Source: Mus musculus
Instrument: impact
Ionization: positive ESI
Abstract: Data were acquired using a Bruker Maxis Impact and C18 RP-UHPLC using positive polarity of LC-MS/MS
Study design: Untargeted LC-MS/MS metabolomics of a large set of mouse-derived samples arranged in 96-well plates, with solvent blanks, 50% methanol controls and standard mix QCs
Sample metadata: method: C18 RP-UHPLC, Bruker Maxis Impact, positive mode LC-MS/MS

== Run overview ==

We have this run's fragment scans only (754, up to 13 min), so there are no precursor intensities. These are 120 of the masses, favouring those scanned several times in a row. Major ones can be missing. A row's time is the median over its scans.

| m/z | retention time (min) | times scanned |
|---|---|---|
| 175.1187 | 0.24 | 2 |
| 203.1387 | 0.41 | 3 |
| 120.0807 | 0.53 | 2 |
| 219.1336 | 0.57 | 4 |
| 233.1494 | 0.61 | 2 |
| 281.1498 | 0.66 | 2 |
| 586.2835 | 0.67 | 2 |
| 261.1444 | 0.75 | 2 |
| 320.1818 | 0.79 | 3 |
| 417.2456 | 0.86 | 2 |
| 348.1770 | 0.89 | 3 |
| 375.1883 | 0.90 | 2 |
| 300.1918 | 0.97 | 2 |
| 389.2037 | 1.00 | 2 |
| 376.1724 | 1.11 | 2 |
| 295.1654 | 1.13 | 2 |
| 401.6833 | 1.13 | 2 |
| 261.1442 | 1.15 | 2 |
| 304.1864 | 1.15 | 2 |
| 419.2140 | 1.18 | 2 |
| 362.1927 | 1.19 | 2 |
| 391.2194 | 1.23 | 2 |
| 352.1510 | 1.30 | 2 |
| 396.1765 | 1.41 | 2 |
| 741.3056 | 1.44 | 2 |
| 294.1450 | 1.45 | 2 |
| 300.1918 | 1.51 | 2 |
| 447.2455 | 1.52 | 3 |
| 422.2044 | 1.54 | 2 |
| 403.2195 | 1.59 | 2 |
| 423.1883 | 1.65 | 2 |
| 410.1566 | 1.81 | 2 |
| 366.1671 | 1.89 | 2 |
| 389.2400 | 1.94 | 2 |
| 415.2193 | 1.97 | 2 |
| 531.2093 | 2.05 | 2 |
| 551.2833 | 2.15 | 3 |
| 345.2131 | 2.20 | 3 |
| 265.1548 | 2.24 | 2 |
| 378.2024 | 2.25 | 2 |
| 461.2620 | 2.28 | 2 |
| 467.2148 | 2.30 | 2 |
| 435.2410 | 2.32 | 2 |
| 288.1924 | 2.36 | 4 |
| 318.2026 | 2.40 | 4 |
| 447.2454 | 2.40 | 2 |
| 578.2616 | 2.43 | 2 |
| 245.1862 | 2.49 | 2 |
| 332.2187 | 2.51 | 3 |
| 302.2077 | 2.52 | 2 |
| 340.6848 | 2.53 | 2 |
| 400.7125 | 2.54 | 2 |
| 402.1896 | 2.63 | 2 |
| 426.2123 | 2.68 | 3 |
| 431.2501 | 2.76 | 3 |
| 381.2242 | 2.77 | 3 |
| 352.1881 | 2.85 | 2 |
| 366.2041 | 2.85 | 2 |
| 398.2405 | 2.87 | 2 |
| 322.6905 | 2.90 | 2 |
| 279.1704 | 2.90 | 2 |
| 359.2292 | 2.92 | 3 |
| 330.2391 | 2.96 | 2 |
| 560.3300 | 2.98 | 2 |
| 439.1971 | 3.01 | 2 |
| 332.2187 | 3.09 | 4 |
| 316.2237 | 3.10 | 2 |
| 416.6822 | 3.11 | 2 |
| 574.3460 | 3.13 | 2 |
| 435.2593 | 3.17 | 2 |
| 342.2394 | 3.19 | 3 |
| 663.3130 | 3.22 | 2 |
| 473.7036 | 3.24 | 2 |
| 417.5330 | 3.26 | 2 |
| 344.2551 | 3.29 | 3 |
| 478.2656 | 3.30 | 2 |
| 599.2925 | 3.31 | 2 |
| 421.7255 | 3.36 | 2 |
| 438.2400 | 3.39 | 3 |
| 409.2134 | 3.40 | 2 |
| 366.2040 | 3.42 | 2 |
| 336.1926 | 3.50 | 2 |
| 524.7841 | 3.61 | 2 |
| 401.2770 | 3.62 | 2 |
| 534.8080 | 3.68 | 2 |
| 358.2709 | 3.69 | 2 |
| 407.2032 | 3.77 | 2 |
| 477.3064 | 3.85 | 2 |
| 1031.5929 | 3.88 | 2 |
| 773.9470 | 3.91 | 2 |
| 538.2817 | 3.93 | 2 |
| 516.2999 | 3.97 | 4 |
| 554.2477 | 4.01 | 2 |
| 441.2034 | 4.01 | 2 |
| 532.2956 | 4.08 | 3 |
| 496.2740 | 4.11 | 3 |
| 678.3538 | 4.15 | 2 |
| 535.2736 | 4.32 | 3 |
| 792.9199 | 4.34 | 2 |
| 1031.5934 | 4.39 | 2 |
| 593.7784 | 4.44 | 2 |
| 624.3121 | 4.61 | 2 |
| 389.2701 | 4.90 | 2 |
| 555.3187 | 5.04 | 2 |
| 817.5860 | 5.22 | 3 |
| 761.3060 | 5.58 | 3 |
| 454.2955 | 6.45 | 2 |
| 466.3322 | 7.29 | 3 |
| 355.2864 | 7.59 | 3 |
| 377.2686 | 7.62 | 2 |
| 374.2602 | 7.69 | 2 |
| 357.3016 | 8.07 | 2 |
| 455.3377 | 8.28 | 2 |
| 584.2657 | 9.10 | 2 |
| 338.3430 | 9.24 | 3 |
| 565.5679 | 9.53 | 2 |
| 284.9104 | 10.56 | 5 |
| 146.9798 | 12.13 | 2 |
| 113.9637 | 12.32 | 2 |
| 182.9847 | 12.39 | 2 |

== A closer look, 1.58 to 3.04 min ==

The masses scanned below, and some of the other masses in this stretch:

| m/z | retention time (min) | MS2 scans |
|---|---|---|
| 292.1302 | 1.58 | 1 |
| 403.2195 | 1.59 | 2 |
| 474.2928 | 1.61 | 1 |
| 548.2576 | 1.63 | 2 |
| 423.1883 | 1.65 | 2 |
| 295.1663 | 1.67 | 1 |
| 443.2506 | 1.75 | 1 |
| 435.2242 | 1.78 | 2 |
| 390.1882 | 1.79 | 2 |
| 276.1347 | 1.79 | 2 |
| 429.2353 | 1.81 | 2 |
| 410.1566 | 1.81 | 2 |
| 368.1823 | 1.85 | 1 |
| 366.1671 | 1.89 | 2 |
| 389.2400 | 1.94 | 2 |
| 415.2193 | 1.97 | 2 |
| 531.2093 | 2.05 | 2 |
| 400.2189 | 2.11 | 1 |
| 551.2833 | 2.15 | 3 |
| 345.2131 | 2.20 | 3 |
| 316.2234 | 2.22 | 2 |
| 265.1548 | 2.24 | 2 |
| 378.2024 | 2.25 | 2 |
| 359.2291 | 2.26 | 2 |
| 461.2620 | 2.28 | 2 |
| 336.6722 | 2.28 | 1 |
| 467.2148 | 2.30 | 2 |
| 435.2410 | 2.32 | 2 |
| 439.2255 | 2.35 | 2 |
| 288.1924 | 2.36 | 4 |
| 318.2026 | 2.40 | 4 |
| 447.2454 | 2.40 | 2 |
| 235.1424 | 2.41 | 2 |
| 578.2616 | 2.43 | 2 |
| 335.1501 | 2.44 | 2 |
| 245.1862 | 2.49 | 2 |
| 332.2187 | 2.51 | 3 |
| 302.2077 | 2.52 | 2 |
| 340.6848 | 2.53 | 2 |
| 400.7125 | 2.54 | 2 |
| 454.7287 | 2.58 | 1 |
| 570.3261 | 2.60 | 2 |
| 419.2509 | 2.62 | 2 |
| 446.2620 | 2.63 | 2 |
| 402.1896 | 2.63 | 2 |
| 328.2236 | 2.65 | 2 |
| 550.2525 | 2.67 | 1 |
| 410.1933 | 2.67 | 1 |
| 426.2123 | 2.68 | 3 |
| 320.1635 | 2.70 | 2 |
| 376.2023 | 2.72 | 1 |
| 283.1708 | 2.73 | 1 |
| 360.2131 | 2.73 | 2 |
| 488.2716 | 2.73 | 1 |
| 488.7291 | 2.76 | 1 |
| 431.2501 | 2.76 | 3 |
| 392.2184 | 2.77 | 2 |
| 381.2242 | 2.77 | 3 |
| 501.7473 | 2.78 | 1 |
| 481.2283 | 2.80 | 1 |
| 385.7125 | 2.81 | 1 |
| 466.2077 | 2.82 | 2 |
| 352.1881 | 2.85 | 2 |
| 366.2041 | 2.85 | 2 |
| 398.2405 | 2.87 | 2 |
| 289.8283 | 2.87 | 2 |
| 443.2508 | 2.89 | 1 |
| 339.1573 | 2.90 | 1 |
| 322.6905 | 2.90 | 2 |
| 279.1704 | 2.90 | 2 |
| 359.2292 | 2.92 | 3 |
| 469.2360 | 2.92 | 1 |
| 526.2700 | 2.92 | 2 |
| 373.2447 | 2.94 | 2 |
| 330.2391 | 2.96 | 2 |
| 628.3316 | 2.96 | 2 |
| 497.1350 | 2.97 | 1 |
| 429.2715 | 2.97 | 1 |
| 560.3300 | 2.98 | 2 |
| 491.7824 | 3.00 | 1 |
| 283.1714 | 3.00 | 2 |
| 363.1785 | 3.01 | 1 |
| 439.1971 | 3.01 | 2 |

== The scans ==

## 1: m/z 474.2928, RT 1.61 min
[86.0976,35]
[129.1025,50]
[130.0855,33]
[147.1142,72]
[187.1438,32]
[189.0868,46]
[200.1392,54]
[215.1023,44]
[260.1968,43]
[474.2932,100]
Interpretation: C21H40N5O7+; most likely C21H39N5O7 as [M+H]+. No structure assigned. This scan alone may not settle the call. (p = 0.87).
Assigned peaks: 86.0976 = C5H12N+; 130.0855 = C6H12NO2+; 147.1142 = C6H15N2O2+; 187.1438 = C9H19N2O2+; 189.0868 = C7H13N2O4+; 200.1392 = C9H18N3O2+; 215.1023 = C9H15N2O4+; 260.1968 = C12H26N3O3+; 474.2932 = C21H40N5O7+ precursor

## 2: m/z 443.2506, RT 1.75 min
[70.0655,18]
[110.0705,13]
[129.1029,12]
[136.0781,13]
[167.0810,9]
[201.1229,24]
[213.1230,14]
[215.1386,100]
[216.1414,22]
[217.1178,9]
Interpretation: Best ion formula, uncertain: C20H35N4O7+. (p = 0.56).
Assigned peaks: 70.0655 = C4H8N+; 110.0705 = C5H8N3+; 167.0810 = C8H11N2O2+; 201.1229 = C9H17N2O3+; 213.1230 = C10H17N2O3+; 215.1386 = C10H19N2O3+; 217.1178 = C9H17N2O4+

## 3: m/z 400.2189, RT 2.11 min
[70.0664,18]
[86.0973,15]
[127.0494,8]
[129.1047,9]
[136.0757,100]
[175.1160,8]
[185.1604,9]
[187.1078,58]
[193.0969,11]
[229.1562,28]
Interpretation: Fragments with one fitting formula: 86.0973 C5H12N+, 70.0664 C4H8N+. Possible markers: 86.0973 (leucine or isoleucine immonium), 70.0664 (proline immonium). No confident formula. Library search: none.

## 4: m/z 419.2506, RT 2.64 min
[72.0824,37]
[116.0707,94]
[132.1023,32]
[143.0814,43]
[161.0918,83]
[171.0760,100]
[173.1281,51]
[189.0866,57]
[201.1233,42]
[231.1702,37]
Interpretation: Tentatively CC(C)CC(NC(=O)C(NC(=O)C(NC(=O)C(N)CO)C(C)O)C(C)C)C(=O)O or a related isomer (C18H34N4O7, [M+H]+). (p = 0.51). Likely class: Carboxylic acids and derivatives.
Chance of each structure for C18H34N4O7 [M+H]+: CC(C)CC(NC(=O)C(NC(=O)C(NC(=O)C(N)CO)C(C)O)C(C)C)C(=O)O, p=22%; CCC(C)C(NC(=O)C(NC(=O)C(NC(=O)C(N)CO)C(C)O)C(C)C)C(=O)O (in silico), p=4%; not listed, p=74%
Assigned peaks: 116.0707 = C5H10NO2+; 132.1023 = C6H14NO2+; 143.0814 = C6H11N2O2+; 161.0918 = C6H13N2O3+; 171.0760 = C7H11N2O3+; 173.1281 = C8H17N2O2+; 189.0866 = C7H13N2O4+; 201.1233 = C9H17N2O3+; 231.1702 = C11H23N2O3+

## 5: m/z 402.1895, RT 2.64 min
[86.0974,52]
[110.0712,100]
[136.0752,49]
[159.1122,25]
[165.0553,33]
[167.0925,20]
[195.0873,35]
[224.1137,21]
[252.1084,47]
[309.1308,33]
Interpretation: Fragments with one fitting formula: 86.0974 C5H12N+. Possible markers: 86.0974 (leucine or isoleucine immonium). Formula candidates: C17H28N3O8+, score 0.11. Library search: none.

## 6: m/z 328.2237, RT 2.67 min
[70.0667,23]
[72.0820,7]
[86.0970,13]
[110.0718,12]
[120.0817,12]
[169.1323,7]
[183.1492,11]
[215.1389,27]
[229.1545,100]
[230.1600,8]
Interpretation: Tentatively CCC(C)C(NC(=O)C1CCCN1C(=O)C(N)C(C)C)C(=O)O or a related isomer (C16H29N3O4, [M+H]+). (p = 0.52).
Chance of each structure for C16H29N3O4 [M+H]+: CCC(C)C(NC(=O)C1CCCN1C(=O)C(N)C(C)C)C(=O)O, p=32%; Diprotin B, CC(C)CC(NC(=O)C1CCCN1C(=O)C(N)C(C)C)C(=O)O, p=21%; Ile-Pro-Val, CCC(C)C(N)C(=O)N1CCCC1C(=O)NC(C(=O)O)C(C)C, p=4%; not listed, p=43%
Assigned peaks: 72.0820 = C4H10N+; 86.0970 = C5H12N+; 110.0718 = C5H8N3+; 183.1492 = C10H19N2O+; 215.1389 = C10H19N2O3+; 229.1545 = C11H21N2O3+

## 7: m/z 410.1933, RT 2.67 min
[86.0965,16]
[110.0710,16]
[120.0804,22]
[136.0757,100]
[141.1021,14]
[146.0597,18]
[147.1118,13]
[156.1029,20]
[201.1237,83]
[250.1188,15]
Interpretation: C19H28N3O7+; most likely C19H27N3O7 as [M+H]+. No structure assigned. (p = 0.91). Likely class: Polypeptides.
Assigned peaks: 86.0965 = C5H12N+; 110.0710 = C5H8N3+; 136.0757 = C8H10NO+; 141.1021 = C7H13N2O+; 146.0597 = C9H8NO+; 156.1029 = C8H14NO2+; 201.1237 = C9H17N2O3+; 250.1188 = C12H16N3O3+

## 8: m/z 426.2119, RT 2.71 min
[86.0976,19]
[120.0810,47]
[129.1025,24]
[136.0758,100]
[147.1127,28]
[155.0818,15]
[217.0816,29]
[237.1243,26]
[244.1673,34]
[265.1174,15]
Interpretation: Fragments with one fitting formula: 147.1127 C6H15N2O2+, 86.0976 C5H12N+. Possible markers: 86.0976 (leucine or isoleucine immonium). No confident formula. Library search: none.

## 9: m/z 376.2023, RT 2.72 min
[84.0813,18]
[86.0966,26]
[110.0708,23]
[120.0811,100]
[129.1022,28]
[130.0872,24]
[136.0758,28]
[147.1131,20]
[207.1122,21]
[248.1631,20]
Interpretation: Fragments with one fitting formula: 130.0872 C6H12NO2+, 86.0966 C5H12N+, 84.0813 C5H10N+. Possible markers: 86.0966 (leucine or isoleucine immonium), 84.0813 (lysine or pipecolate immonium). No confident formula. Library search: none.

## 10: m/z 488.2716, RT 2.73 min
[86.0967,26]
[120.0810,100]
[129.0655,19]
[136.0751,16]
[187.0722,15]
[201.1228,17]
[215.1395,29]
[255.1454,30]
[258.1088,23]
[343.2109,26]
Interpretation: C21H38N5O8+; most likely C21H37N5O8 as [M+H]+. No structure assigned. This scan alone may not settle the call. (p = 0.86).
Assigned peaks: 86.0967 = C5H12N+; 129.0655 = C5H9N2O2+; 136.0751 = C8H10NO+; 187.0722 = C7H11N2O4+; 201.1228 = C9H17N2O3+; 215.1395 = C10H19N2O3+; 258.1088 = C10H16N3O5+

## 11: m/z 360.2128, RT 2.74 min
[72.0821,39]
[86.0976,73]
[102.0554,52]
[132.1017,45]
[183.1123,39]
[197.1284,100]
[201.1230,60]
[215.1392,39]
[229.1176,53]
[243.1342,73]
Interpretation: C16H30N3O6+; most likely C16H29N3O6 as [M+H]+. No structure assigned. (p = 0.99).
Chance of each structure for C16H29N3O6 [M+H]+: Val-Glu-Leu, CC(C)CC(NC(=O)C(CCC(=O)O)NC(=O)C(N)C(C)C)C(=O)O, p=11%; Glu-Leu-Val, CC(C)CC(NC(=O)C(N)CCC(=O)O)C(=O)NC(C(=O)O)C(C)C, p=6%; Val-Glu-Ile, CCC(C)C(NC(=O)C(CCC(=O)O)NC(=O)C(N)C(C)C)C(=O)O, p=6%; Glu-Val-Leu, CC(C)CC(NC(=O)C(NC(=O)C(N)CCC(=O)O)C(C)C)C(=O)O, p=4%; Glu-Ile-Val, CCC(C)C(NC(=O)C(N)CCC(=O)O)C(=O)NC(C(=O)O)C(C)C, p=3%; not listed, p=70%
Assigned peaks: 72.0821 = C4H10N+; 86.0976 = C5H12N+; 102.0554 = C4H8NO2+; 132.1017 = C6H14NO2+; 183.1123 = C9H15N2O2+; 197.1284 = C10H17N2O2+; 201.1230 = C9H17N2O3+; 215.1392 = C10H19N2O3+; 229.1176 = C10H17N2O4+; 243.1342 = C11H19N2O4+

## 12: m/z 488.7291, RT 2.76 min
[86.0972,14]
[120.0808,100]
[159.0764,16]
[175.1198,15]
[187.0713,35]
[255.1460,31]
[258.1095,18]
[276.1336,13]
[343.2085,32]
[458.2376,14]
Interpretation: Fragments with one fitting formula: 159.0764 C6H11N2O3+, 86.0972 C5H12N+. No confident formula. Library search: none.

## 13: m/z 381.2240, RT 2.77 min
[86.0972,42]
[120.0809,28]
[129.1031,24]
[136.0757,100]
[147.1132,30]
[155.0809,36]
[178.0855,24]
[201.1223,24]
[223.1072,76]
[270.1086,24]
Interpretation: Fragments with one fitting formula: 86.0972 C5H12N+. Possible markers: 86.0972 (leucine or isoleucine immonium). No confident formula. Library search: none.

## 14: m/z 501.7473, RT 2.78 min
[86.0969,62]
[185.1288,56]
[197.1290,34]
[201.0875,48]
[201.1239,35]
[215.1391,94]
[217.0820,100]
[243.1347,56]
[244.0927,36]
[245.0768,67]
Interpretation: Fragments with one fitting formula: 86.0969 C5H12N+. Possible markers: 86.0969 (leucine or isoleucine immonium). No confident formula. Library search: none.

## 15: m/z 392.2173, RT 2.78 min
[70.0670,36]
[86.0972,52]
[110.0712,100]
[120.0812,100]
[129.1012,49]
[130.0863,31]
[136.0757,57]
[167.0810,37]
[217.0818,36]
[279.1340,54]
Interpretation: Tentatively Ile-Pro-Tyr, CCC(C)C(N)C(=O)N1CCCC1C(=O)NC(Cc1ccc(O)cc1)C(=O)O or a related isomer (C20H29N3O5, [M+H]+). This scan alone may not settle the call. (p = 0.51).
Chance of each structure for C20H29N3O5 [M+H]+: Ile-Pro-Tyr, CCC(C)C(N)C(=O)N1CCCC1C(=O)NC(Cc1ccc(O)cc1)C(=O)O, p=9%; Leu-Pro-Tyr, CC(C)CC(N)C(=O)N1CCCC1C(=O)NC(Cc1ccc(O)cc1)C(=O)O, p=3%; not listed, p=88%
Assigned peaks: 86.0972 = C5H12N+; 110.0712 = C5H8N3+; 130.0863 = C6H12NO2+; 136.0757 = C8H10NO+; 167.0810 = C8H11N2O2+; 217.0818 = C8H13N2O5+; 279.1340 = C14H19N2O4+

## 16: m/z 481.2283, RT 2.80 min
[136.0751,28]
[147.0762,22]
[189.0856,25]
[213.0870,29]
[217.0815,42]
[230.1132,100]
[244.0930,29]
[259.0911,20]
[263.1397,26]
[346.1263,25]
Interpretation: Best ion formula, uncertain: C22H33N4O8+. This scan alone may not settle the call. (p = 0.54).
Assigned peaks: 136.0751 = C8H10NO+; 147.0762 = C5H11N2O3+; 213.0870 = C9H13N2O4+; 217.0815 = C8H13N2O5+; 230.1132 = C9H16N3O4+; 244.0930 = C9H14N3O5+; 259.0911 = C10H15N2O6+; 263.1397 = C14H19N2O3+; 346.1263 = C13H20N3O8+

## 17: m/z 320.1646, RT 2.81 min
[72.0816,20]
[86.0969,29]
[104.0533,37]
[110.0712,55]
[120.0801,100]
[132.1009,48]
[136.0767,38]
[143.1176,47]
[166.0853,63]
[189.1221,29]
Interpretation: C13H26N3O4S+; most likely C13H25N3O4S as [M+H]+. No structure assigned. This scan alone may not settle the call. (p = 0.90).
Assigned peaks: 72.0816 = C4H10N+; 86.0969 = C5H12N+; 104.0533 = C4H10NS+; 110.0712 = C5H8N3+; 132.1009 = C6H14NO2+; 136.0767 = C8H10NO+; 143.1176 = C7H15N2O+; 166.0853 = C9H12NO2+

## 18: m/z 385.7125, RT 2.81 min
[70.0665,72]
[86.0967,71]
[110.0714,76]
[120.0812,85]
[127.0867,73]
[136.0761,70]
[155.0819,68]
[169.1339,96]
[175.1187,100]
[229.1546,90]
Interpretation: Fragments with one fitting formula: 86.0967 C5H12N+, 70.0665 C4H8N+. Possible markers: 70.0665 (proline immonium). No confident formula. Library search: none.

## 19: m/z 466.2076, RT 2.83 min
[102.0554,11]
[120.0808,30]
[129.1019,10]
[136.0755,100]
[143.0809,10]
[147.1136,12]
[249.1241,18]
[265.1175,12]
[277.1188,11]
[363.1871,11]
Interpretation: Fragments with one fitting formula: 102.0554 C4H8NO2+. No confident formula. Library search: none.

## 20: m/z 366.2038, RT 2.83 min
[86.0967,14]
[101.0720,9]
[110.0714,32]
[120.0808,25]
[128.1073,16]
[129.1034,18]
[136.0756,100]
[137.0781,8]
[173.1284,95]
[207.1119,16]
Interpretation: C18H28N3O5+; most likely C18H27N3O5 as [M+H]+. No structure assigned. (p = 0.75).
Assigned peaks: 86.0967 = C5H12N+; 101.0720 = C4H9N2O+; 110.0714 = C5H8N3+; 128.1073 = C7H14NO+; 136.0756 = C8H10NO+; 173.1284 = C8H17N2O2+; 207.1119 = C11H15N2O2+

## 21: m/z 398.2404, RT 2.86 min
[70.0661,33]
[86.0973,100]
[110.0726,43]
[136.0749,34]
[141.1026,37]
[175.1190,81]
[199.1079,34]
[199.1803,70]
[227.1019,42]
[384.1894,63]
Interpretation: Fragments with one fitting formula: 86.0973 C5H12N+, 70.0661 C4H8N+. Possible markers: 86.0973 (leucine or isoleucine immonium), 70.0661 (proline immonium). No confident formula. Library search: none.

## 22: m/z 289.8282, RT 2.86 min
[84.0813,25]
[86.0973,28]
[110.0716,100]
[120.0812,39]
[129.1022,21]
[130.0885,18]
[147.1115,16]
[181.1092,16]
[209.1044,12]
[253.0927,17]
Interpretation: Fragments with one fitting formula: 86.0973 C5H12N+, 84.0813 C5H10N+. Possible markers: 86.0973 (leucine or isoleucine immonium), 84.0813 (lysine or pipecolate immonium). No confident formula. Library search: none.

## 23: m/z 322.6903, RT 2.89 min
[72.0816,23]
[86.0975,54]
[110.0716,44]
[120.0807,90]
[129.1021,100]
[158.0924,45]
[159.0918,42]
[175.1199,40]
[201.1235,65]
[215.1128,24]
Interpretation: Fragments with one fitting formula: 86.0975 C5H12N+, 72.0816 C4H10N+. Possible markers: 86.0975 (leucine or isoleucine immonium). No confident formula. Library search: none.

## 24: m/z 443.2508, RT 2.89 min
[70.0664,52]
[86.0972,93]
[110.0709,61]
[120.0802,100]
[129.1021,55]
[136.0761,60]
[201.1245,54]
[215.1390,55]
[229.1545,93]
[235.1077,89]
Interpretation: C20H35N4O7+; most likely C20H34N4O7 as [M+H]+. No structure assigned. This scan alone may not settle the call. (p = 0.84).
Chance of each structure for C20H34N4O7 [M+H]+: CCC(C)C(NC(=O)C1CCCN1C(=O)C(CC(=O)O)NC(=O)C(N)C(C)C)C(=O)O (in silico), p=5%; CC(C)CC(NC(=O)C1CCCN1C(=O)C(CC(=O)O)NC(=O)C(N)C(C)C)C(=O)O (in silico), p=5%; not listed, p=90%
Assigned peaks: 70.0664 = C4H8N+; 86.0972 = C5H12N+; 110.0709 = C5H8N3+; 136.0761 = C8H10NO+; 201.1245 = C9H17N2O3+; 215.1390 = C10H19N2O3+; 229.1545 = C11H21N2O3+; 235.1077 = C12H15N2O3+

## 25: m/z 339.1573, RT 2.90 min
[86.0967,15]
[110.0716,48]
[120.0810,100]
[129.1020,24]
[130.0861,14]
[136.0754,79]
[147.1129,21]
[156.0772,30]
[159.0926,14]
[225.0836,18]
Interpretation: Losses from the precursor: C6H12O6 to 159.0926, C8H13NO5 to 136.0754. Fragments with one fitting formula: 86.0967 C5H12N+. Possible markers: 86.0967 (leucine or isoleucine immonium). Formula candidates: C16H23N2O6+, score 0.11. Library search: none.

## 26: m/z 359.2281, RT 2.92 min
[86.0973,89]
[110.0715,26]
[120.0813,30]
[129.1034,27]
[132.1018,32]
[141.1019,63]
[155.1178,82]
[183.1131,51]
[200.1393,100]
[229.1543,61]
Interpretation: Tentatively Asn-Ile-Leu, CCC(C)C(NC(=O)C(N)CC(N)=O)C(=O)NC(CC(C)C)C(=O)O or a related isomer (C16H30N4O5, [M+H]+). (p = 0.52). Likely class: Polypeptides.
Assigned peaks: 86.0973 = C5H12N+; 110.0715 = C5H8N3+; 132.1018 = C6H14NO2+; 141.1019 = C7H13N2O+; 155.1178 = C8H15N2O+; 183.1131 = C9H15N2O2+; 200.1393 = C9H18N3O2+; 229.1543 = C11H21N2O3+

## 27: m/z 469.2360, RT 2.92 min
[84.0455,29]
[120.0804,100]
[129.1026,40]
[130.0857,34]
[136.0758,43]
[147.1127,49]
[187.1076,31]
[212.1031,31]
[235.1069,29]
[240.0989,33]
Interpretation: Fragments with one fitting formula: 147.1127 C6H15N2O2+, 84.0455 C4H6NO+. Possible markers: 84.0455 (glutamate or glutamine fragment). Formula candidates: C26H33N2O6+, score 0.20. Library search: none.

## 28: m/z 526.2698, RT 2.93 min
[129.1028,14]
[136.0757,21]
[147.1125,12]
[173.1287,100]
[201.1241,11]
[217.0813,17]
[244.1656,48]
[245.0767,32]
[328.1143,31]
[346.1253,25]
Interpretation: Fragments with one fitting formula: 147.1125 C6H15N2O2+. No confident formula. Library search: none.

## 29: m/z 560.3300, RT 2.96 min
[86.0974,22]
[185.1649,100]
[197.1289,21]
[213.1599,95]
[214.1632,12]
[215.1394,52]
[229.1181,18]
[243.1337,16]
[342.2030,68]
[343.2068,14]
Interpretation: Tentatively CCC(C)C(NC(=O)C(NC(=O)C(CC(C)C)NC(=O)C(N)CCC(=O)O)C(C)C)C(=O)NC(CO)C(=O)O or a related isomer (C25H45N5O9, [M+H]+). (p = 0.52).
Assigned peaks: 86.0974 = C5H12N+; 185.1649 = C10H21N2O+; 197.1289 = C10H17N2O2+; 213.1599 = C11H21N2O2+; 215.1394 = C10H19N2O3+; 229.1181 = C10H17N2O4+; 243.1337 = C11H19N2O4+; 342.2030 = C16H28N3O5+

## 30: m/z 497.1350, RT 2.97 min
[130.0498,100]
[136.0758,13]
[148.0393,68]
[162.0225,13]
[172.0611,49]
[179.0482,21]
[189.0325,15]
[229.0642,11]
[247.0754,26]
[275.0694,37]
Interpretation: C20H25N4O9S+; most likely C20H24N4O9S as [M+H]+. No structure assigned. (p = 0.79). Likely class: Carboxylic acids and derivatives.
Chance of each structure for C20H24N4O9S [M+H]+: CC(=O)NC(CCC(=O)NC(CSC(=O)c1ccccc1NC=O)C(=O)NCC(=O)O)C(=O)O (in silico), p=10%; not listed, p=90%
Assigned peaks: 130.0498 = C5H8NO3+; 136.0758 = C8H10NO+; 148.0393 = C8H6NO2+; 162.0225 = C5H8NO3S+; 172.0611 = C7H10NO4+

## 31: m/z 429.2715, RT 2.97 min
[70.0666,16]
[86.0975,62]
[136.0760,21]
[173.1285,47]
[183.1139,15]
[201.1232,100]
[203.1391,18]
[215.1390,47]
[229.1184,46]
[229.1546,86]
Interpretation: Best ion formula, uncertain: C20H37N4O6+. (p = 0.90).
Assigned peaks: 86.0975 = C5H12N+; 136.0760 = C8H10NO+; 173.1285 = C8H17N2O2+; 183.1139 = C9H15N2O2+; 201.1232 = C9H17N2O3+; 203.1391 = C9H19N2O3+; 215.1390 = C10H19N2O3+; 229.1184 = C10H17N2O4+; 229.1546 = C11H21N2O3+

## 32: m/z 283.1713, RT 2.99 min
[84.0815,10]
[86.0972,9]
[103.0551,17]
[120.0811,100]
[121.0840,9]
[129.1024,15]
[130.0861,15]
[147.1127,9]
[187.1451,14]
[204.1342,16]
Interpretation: Fragments with one fitting formula: 103.0551 C8H7+, 86.0972 C5H12N+, 84.0815 C5H10N+. No confident formula. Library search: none.

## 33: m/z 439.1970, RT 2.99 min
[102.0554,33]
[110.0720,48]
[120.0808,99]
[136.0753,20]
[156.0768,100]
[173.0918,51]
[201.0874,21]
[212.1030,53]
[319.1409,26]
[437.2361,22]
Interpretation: Fragments with one fitting formula: 102.0554 C4H8NO2+. No confident formula. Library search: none.

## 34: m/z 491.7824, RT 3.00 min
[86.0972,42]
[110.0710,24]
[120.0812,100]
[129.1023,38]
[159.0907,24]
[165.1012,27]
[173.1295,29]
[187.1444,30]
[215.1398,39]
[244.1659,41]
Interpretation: Fragments with one fitting formula: 86.0972 C5H12N+. Possible markers: 86.0972 (leucine or isoleucine immonium). No confident formula. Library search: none.

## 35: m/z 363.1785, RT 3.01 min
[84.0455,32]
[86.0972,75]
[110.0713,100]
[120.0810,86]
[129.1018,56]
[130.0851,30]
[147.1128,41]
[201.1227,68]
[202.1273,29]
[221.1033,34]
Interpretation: Tentatively Thyrotropin releasing hormone, NC(=O)C1CCCN1C(=O)C(Cc1cnc[nH]1)NC(=O)C1CCC(=O)N1 or a related isomer (C16H22N6O4, [M+H]+). (p = 0.51).
Assigned peaks: 84.0455 = C4H6NO+; 86.0972 = C5H12N+; 110.0713 = C5H8N3+; 147.1128 = C6H15N2O2+; 201.1227 = C9H17N2O3+; 221.1033 = C10H13N4O2+

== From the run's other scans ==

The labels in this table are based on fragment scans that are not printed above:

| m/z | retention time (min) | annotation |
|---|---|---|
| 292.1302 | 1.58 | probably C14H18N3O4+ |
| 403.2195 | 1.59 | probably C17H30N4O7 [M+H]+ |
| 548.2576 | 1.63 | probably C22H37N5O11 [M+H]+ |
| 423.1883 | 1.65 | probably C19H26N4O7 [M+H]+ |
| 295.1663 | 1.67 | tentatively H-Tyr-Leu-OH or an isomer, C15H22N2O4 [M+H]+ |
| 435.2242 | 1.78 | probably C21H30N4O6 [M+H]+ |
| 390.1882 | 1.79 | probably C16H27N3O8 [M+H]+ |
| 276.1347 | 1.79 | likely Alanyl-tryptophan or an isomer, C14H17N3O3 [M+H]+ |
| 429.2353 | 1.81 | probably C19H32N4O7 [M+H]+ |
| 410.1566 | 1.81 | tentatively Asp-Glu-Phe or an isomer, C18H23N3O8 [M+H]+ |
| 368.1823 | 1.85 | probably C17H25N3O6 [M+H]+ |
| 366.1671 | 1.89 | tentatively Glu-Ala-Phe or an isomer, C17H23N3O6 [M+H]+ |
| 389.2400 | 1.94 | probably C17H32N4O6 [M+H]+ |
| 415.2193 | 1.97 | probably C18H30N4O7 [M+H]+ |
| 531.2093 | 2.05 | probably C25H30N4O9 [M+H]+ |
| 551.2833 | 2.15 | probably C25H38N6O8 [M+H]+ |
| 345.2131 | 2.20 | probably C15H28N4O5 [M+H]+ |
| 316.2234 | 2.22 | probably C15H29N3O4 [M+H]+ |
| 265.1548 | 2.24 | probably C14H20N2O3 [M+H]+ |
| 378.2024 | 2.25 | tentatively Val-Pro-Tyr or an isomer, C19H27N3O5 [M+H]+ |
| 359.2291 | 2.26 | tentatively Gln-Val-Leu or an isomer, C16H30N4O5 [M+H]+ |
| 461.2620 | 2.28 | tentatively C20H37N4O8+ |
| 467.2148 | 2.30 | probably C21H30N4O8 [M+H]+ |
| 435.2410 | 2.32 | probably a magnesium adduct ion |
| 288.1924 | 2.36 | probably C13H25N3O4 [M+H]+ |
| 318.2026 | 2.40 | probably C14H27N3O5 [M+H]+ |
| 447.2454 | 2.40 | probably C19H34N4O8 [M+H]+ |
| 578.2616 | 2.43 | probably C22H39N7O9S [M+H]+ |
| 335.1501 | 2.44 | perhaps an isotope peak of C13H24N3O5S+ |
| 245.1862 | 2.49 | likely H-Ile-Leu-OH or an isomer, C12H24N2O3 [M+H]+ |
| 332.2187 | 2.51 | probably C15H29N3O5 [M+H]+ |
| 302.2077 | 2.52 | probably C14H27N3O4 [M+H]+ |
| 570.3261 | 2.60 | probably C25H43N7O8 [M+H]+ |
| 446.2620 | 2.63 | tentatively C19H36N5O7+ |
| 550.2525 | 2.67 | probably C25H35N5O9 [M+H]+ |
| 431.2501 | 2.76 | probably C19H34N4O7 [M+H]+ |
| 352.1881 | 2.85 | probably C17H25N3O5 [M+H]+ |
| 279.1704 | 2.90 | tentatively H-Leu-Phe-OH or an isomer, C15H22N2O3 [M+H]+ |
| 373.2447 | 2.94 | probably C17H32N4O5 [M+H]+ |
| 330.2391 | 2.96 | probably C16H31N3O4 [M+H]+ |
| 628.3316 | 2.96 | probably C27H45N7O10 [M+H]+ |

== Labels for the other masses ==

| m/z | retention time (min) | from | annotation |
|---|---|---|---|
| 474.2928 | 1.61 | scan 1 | probably C21H39N5O7 [M+H]+ |
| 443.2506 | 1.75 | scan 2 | tentatively C20H35N4O7+ |
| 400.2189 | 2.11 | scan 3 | no label |
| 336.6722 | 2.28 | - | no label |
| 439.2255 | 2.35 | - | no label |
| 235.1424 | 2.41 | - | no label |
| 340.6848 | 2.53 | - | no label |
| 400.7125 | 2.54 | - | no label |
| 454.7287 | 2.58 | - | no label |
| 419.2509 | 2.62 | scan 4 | tentatively CC(C)CC(NC(=O)C(NC(=O)C(NC(=O)C(N)CO)C(C)O)C(C)C)C(=O)O or an isomer, C18H34N4O7 [M+H]+ |
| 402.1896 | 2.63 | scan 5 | no label |
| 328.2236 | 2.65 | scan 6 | tentatively CCC(C)C(NC(=O)C1CCCN1C(=O)C(N)C(C)C)C(=O)O or an isomer, C16H29N3O4 [M+H]+ |
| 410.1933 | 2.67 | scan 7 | probably C19H27N3O7 [M+H]+ |
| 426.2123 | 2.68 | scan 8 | no label |
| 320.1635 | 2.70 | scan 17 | probably C13H25N3O4S [M+H]+ |
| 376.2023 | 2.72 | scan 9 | no label |
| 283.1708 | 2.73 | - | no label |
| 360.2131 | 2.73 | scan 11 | probably C16H29N3O6 [M+H]+ |
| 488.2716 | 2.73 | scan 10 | probably C21H37N5O8 [M+H]+ |
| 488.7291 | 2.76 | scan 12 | no label |
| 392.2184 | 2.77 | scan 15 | tentatively Ile-Pro-Tyr or an isomer, C20H29N3O5 [M+H]+ |
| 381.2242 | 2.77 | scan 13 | no label |
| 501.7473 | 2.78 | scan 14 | no label |
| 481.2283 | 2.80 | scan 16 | tentatively C22H33N4O8+ |
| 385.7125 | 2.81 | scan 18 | no label |
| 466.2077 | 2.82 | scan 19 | no label |
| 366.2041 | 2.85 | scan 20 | probably C18H27N3O5 [M+H]+ |
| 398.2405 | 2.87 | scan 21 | no label |
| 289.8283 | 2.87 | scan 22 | no label |
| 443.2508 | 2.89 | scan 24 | probably C20H34N4O7 [M+H]+ |
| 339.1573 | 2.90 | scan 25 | no label |
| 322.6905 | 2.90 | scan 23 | no label |
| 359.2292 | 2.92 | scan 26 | tentatively Asn-Ile-Leu or an isomer, C16H30N4O5 [M+H]+ |
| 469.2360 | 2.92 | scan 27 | no label |
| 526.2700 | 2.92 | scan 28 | no label |
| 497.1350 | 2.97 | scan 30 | probably C20H24N4O9S [M+H]+ |
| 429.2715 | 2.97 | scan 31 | tentatively C20H37N4O6+ |
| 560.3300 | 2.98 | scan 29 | tentatively CCC(C)C(NC(=O)C(NC(=O)C(CC(C)C)NC(=O)C(N)CCC(=O)O)C(C)C)C(=O)NC(CO)C(=O)O or an isomer, C25H45N5O9 [M+H]+ |
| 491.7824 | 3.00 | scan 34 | no label |
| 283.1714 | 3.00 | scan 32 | no label |
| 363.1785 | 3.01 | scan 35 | tentatively Thyrotropin releasing hormone or an isomer, C16H22N6O4 [M+H]+ |
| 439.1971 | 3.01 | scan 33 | no label |